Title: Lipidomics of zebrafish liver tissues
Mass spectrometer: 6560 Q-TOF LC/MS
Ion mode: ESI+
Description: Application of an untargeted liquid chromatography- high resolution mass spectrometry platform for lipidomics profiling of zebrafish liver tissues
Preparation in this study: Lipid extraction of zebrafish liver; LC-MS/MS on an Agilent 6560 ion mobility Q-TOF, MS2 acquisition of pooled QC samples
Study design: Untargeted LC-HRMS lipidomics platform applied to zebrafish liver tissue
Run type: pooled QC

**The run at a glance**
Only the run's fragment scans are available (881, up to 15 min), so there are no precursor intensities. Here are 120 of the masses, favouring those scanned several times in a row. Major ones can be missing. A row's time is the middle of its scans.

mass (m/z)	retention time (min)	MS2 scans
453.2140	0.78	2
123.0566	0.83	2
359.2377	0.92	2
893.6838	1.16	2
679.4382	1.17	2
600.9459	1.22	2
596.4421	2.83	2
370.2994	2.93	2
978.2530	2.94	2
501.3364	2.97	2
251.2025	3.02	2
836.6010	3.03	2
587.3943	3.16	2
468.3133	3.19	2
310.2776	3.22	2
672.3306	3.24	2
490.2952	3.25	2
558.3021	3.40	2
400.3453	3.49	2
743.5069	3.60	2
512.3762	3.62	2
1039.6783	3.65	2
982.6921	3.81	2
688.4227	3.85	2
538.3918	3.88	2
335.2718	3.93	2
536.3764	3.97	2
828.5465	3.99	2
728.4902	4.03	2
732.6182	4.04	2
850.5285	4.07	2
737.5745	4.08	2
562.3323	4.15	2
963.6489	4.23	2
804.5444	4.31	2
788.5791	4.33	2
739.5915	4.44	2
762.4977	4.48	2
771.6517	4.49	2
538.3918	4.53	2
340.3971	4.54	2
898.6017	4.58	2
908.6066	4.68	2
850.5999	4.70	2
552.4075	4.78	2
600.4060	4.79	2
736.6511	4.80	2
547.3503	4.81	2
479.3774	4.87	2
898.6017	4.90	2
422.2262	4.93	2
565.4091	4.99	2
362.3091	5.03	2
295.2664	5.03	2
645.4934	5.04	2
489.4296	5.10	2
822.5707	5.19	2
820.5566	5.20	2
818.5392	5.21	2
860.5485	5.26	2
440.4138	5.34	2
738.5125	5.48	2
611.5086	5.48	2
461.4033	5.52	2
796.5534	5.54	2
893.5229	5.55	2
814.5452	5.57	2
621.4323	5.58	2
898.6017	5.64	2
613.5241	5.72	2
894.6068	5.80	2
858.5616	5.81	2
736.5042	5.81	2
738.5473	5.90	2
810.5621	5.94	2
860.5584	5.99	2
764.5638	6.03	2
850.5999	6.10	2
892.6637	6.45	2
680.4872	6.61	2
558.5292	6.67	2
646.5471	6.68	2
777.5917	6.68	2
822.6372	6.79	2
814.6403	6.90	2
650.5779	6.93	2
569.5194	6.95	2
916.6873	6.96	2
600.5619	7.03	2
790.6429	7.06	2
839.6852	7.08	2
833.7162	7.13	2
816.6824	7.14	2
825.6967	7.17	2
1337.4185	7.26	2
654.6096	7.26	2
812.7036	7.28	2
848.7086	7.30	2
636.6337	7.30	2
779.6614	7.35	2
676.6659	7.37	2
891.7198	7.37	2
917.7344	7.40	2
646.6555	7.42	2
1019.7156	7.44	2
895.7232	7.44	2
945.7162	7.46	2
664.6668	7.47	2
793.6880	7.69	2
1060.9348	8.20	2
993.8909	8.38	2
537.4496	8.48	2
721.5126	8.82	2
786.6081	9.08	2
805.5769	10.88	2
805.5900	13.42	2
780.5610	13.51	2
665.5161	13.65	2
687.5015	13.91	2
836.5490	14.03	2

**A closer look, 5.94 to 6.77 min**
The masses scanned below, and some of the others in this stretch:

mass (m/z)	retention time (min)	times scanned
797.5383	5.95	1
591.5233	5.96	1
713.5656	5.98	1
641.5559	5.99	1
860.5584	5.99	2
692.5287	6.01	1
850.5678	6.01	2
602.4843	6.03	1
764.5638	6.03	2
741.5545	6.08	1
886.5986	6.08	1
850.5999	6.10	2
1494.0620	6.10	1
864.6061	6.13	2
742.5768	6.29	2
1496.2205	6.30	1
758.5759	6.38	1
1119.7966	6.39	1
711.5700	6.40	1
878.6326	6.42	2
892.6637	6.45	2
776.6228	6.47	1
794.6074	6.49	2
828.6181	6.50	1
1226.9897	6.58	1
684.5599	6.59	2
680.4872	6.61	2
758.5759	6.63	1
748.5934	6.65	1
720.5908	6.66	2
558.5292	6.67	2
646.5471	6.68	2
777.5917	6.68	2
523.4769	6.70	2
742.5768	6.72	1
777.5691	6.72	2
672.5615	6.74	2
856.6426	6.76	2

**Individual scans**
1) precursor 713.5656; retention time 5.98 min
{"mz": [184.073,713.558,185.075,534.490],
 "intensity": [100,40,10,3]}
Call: Ion formula probably C40H78N2O6P+. Likely class: Sphingolipids.
Peak assignments:
- 184.073 C5H15NO4P+
- 713.558 precursor

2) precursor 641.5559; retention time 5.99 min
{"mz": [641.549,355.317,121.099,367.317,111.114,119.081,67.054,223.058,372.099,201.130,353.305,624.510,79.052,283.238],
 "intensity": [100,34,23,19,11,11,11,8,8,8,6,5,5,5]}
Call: Ion formula probably C42H73O4+.

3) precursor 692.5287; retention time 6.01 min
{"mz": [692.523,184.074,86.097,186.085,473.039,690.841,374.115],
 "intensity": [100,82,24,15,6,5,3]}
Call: PC 29:0, C37H74NO8P, [M+H]+; phosphatidylcholine by its class-specific fragments.
Peak assignments:
- 86.097 C5H12N+
- 184.074 C5H15NO4P+
- 692.523 precursor

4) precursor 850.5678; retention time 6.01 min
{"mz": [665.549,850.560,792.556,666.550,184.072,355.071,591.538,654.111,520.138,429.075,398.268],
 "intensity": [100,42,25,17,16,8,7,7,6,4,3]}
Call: Lipid: PS 41:6 (C47H80NO10P, [M+H]+). Sum composition; the individual chains are not resolved.
Peak assignments:
- 355.071 C19H16O5P+
- 792.556 C45H79NO8P+ loss of C2H2O2
- 850.560 precursor

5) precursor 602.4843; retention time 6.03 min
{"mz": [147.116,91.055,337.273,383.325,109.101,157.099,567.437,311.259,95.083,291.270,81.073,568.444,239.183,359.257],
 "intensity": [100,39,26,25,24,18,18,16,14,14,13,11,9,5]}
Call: Ion formula probably C37H64NO5+.
Peak assignments:
- 109.101 C8H13+
- 147.116 C11H15+
- 311.259 C19H35O3+
- 337.273 C21H37O3+
- 359.257 C23H35O3+
- 567.437 C37H59O4+ loss of H2O + NH3
- 568.444 C37H60O4+•

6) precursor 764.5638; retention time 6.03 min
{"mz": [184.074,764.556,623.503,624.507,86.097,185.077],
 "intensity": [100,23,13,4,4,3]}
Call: Level 3: PC O-36:6 | C44H78NO7P | [M+H]+.
Peak assignments:
- 86.097 C5H12N+
- 184.074 C5H15NO4P+
- 764.556 precursor

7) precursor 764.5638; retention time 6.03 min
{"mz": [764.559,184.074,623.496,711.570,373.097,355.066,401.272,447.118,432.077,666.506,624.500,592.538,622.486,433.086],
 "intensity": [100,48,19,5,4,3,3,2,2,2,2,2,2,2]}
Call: Lipid: PC O-36:6 (C44H78NO7P, [M+H]+). Sum composition; the individual chains are not resolved.
Peak assignments:
- 184.074 C5H15NO4P+
- 764.559 precursor

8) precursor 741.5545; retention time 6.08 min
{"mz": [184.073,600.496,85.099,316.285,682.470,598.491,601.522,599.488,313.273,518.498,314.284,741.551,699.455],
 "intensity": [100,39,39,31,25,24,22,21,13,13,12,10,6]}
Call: Ion formula probably C39H79N2NaO7P+. Another ion of the same compound would help confirm this.
Peak assignments:
- 314.284 C22H36N+
- 316.285 C18H38NO3+
- 598.491 C33H70NNaO4P+
- 741.551 precursor

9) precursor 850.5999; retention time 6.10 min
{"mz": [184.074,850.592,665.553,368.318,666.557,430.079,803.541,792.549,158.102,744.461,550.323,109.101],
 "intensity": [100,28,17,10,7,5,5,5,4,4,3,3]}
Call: C48H85NO9P+; most likely C48H84NO9P as [M+H]+. No structure assigned.
Peak assignments:
- 184.074 C5H15NO4P+
- 792.549 C45H79NO8P+ loss of C3H6O
- 850.592 precursor

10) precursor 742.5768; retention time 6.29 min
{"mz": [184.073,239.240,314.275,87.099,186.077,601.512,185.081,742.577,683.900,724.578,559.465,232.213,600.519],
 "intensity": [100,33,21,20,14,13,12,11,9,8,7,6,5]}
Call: ether phosphatidylcholine; PC O-34:3; C42H80NO7P; [M+H]+. Only the total of carbons and double bonds is known.
Peak assignments:
- 184.073 C5H15NO4P+
- 185.081 C9H13O4+
- 742.577 precursor

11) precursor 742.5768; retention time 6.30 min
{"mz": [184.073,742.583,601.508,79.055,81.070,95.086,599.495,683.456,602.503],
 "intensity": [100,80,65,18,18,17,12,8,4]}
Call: ether phosphatidylcholine; PC O-34:3; C42H80NO7P; [M+H]+. Only the total of carbons and double bonds is known.
Peak assignments:
- 79.055 C6H7+
- 81.070 C6H9+
- 95.086 C7H11+
- 184.073 C5H15NO4P+

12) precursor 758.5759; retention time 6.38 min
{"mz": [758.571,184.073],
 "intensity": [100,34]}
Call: C42H81NO8P+; most likely C42H80NO8P as [M+H]+. No structure assigned. Likely class: Glycerophospholipids.
Peak assignments:
- 184.073 C5H15NO4P+
- 758.571 precursor

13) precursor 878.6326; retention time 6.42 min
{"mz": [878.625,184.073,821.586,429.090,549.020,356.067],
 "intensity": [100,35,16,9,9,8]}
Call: Ion formula probably C50H89NO9P+.
Peak assignments:
- 184.073 C5H15NO4P+
- 356.067 C18H15NO5P+
- 878.625 precursor

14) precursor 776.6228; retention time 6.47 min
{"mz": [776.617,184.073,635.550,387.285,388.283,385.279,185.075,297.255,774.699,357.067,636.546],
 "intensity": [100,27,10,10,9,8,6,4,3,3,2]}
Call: PC 35:0, C43H86NO8P, [M+H]+; phosphatidylcholine by its class-specific fragments.
Peak assignments:
- 184.073 C5H15NO4P+
- 388.283 C24H38NO3+
- 635.550 C40H76O3P+
- 776.617 precursor

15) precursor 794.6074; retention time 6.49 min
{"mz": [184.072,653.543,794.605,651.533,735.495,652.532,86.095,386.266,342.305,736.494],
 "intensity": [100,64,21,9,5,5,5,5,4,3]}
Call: [M+H]+ of PC O-38:5, C46H84NO7P (rule-based lipid annotation).
Peak assignments:
- 184.072 C5H15NO4P+
- 794.605 precursor

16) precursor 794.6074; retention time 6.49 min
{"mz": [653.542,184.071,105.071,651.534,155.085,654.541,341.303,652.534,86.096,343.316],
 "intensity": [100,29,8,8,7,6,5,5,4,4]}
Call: Ion formula probably C46H85NO7P+. A better scan would help confirm this.
Peak assignments:
- 86.096 C5H12N+
- 105.071 C8H9+
- 155.085 C12H11+
- 341.303 C21H41O3+

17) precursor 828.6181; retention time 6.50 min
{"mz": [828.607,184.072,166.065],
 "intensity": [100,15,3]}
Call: C46H87NO9P+; most likely C46H86NO9P as [M+H]+. No structure assigned. A better scan would help confirm this.
Peak assignments:
- 166.065 C12H8N+
- 184.072 C5H15NO4P+
- 828.607 precursor

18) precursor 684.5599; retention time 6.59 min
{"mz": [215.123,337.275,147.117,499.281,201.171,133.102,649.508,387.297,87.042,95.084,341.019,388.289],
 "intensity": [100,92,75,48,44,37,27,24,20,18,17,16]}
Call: Ion formula probably C43H74NO5+.
Peak assignments:
- 133.102 C10H13+
- 147.117 C11H15+
- 337.275 C21H37O3+

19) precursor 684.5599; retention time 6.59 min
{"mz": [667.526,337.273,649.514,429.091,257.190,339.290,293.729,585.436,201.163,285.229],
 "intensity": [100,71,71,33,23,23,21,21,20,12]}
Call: Composition C43H74NO5+; not identified further. Likely class: Glycerolipids.
Peak assignments:
- 201.163 C15H21+
- 257.190 C18H25O+
- 337.273 C21H37O3+
- 339.290 C21H39O3+
- 585.436 C36H59NO5+•
- 649.514 C43H69O4+ loss of H2O + NH3
- 667.526 C43H71O5+ loss of NH3

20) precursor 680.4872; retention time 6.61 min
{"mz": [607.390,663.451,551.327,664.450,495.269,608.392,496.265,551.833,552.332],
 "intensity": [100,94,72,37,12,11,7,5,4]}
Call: Ion formula probably C42H67NO4P+.
Peak assignments:
- 495.269 C30H40O4P+
- 551.327 C34H48O4P+
- 607.390 C38H56O4P+ loss of C4H11N
- 663.451 C42H64O4P+ loss of NH3
- 664.450 C41H63NO4P+ loss of CH4

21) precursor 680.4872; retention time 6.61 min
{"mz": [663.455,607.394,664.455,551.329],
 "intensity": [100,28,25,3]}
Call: [M+NH4]+ of C42H63O4P, probably Tris(2,4-di-tert-butylphenyl)phosphate, CC(C)(C)c1ccc(OP(=O)(Oc2ccc(C(C)(C)C)cc2C(C)(C)C)Oc2ccc(C(C)(C)C)cc2C(C)(C)C)c(C(C)(C)C)c1. Likely class: Organic phosphoric acids and derivatives. A better scan would help confirm this.
Candidates for C42H63O4P [M+NH4]+, with the chance of each:
- Tris(2,4-di-tert-butylphenyl)phosphate, CC(C)(C)c1ccc(OP(=O)(Oc2ccc(C(C)(C)C)cc2C(C)(C)C)Oc2ccc(C(C)(C)C)cc2C(C)(C)C)c(C(C)(C)C)c1 (0.75)
- none of these (0.25)
Peak assignments:
- 607.394 C38H56O4P+ loss of C4H11N
- 663.455 C42H64O4P+ loss of NH3

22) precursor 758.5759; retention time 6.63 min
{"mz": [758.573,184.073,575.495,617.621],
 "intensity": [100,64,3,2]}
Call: Lipid: PC 34:2 (C42H80NO8P, [M+H]+).
Peak assignments:
- 184.073 C5H15NO4P+
- 758.573 precursor

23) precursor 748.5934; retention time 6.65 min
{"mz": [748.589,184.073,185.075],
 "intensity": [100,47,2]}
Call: Level 3: PC 33:0 | C41H82NO8P | [M+H]+.
Peak assignments:
- 184.073 C5H15NO4P+
- 748.589 precursor

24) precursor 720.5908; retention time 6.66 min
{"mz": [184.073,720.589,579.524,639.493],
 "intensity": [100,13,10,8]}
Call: Ion formula probably C40H83NO7P+. A better scan would help confirm this.
Peak assignments:
- 184.073 C5H15NO4P+
- 720.589 precursor

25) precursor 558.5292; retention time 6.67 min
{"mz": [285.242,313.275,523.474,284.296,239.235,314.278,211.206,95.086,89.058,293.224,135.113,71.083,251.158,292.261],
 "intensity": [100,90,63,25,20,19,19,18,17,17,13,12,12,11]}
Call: Low-mass fragments fit 95.086 C7H11+.

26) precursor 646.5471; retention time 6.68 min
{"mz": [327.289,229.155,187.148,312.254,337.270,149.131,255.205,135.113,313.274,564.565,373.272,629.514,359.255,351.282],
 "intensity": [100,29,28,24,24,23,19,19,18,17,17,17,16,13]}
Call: Ion formula probably C40H72NO5+.
Peak assignments:
- 187.148 C14H19+
- 312.254 C18H34NO3+
- 313.274 C19H37O3+
- 327.289 C20H39O3+
- 359.255 C23H35O3+
- 373.272 C24H37O3+
- 629.514 C40H69O5+ loss of NH3

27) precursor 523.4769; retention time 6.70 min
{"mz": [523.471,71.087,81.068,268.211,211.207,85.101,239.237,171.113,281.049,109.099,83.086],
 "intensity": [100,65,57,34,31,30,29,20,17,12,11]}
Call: Ion formula probably C33H63O4+.

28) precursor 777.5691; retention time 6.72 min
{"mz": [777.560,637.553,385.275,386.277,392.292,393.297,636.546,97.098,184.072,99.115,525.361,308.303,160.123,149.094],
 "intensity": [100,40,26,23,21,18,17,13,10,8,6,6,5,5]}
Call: Neutral losses: C2H8NO4P to 636.546.

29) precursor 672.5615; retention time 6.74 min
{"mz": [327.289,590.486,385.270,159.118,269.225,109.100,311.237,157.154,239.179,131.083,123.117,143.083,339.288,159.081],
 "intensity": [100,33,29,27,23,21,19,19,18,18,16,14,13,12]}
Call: Ion formula probably C42H74NO5+.
Peak assignments:
- 123.117 C9H15+
- 159.081 C11H11O+
- 239.179 C18H23+
- 269.225 C20H29+
- 311.237 C22H31O+
- 327.289 C20H39O3+
- 339.288 C21H39O3+
- 590.486 C37H66O5+•

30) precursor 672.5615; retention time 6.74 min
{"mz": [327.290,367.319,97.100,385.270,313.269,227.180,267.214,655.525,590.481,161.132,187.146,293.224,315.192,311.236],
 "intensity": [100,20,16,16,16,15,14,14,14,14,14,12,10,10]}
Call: Ion formula probably C42H74NO5+.
Peak assignments:
- 161.132 C12H17+
- 227.180 C17H23+
- 311.236 C22H31O+
- 327.290 C20H39O3+
- 367.319 C23H43O3+
- 590.481 C36H64NO5+ loss of C6H10
- 655.525 C42H71O5+ loss of NH3

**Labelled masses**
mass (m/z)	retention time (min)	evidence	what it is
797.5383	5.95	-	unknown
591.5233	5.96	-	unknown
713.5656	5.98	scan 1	tentatively C40H78N2O6P+
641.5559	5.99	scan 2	tentatively C42H73O4+
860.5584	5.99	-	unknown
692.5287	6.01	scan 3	PC 29:0, C37H74NO8P [M+H]+
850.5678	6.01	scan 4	PS 41:6, C47H80NO10P [M+H]+
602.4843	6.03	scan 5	tentatively C37H64NO5+
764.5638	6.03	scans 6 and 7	PC O-36:6, C44H78NO7P [M+H]+
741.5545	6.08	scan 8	tentatively C39H79N2NaO7P+
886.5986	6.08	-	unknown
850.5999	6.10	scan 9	probably C48H84NO9P [M+H]+
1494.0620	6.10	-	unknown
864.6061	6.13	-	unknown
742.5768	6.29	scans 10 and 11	PC O-34:3, C42H80NO7P [M+H]+
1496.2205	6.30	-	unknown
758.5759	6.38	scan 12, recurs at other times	probably C42H80NO8P [M+H]+ (perhaps background, or a peak's tail)
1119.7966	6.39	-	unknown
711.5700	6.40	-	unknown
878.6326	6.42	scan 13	tentatively C50H89NO9P+
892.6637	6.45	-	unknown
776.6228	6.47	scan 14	PC 35:0, C43H86NO8P [M+H]+
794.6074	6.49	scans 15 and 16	PC O-38:5, C46H84NO7P [M+H]+
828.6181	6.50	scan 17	probably C46H86NO9P [M+H]+
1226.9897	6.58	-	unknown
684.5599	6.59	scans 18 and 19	tentatively C43H74NO5+
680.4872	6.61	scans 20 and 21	likely Tris(2,4-di-tert-butylphenyl)phosphate, C42H63O4P [M+NH4]+, usually a lab contaminant
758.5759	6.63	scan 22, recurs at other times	PC 34:2, C42H80NO8P [M+H]+ (perhaps background, or a peak's tail)
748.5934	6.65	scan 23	PC 33:0, C41H82NO8P [M+H]+
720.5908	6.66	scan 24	tentatively C40H83NO7P+
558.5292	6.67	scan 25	unknown
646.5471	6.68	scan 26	tentatively C40H72NO5+
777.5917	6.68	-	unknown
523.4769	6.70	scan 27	tentatively C33H63O4+
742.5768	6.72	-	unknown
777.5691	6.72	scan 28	unknown
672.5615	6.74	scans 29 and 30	tentatively C42H74NO5+
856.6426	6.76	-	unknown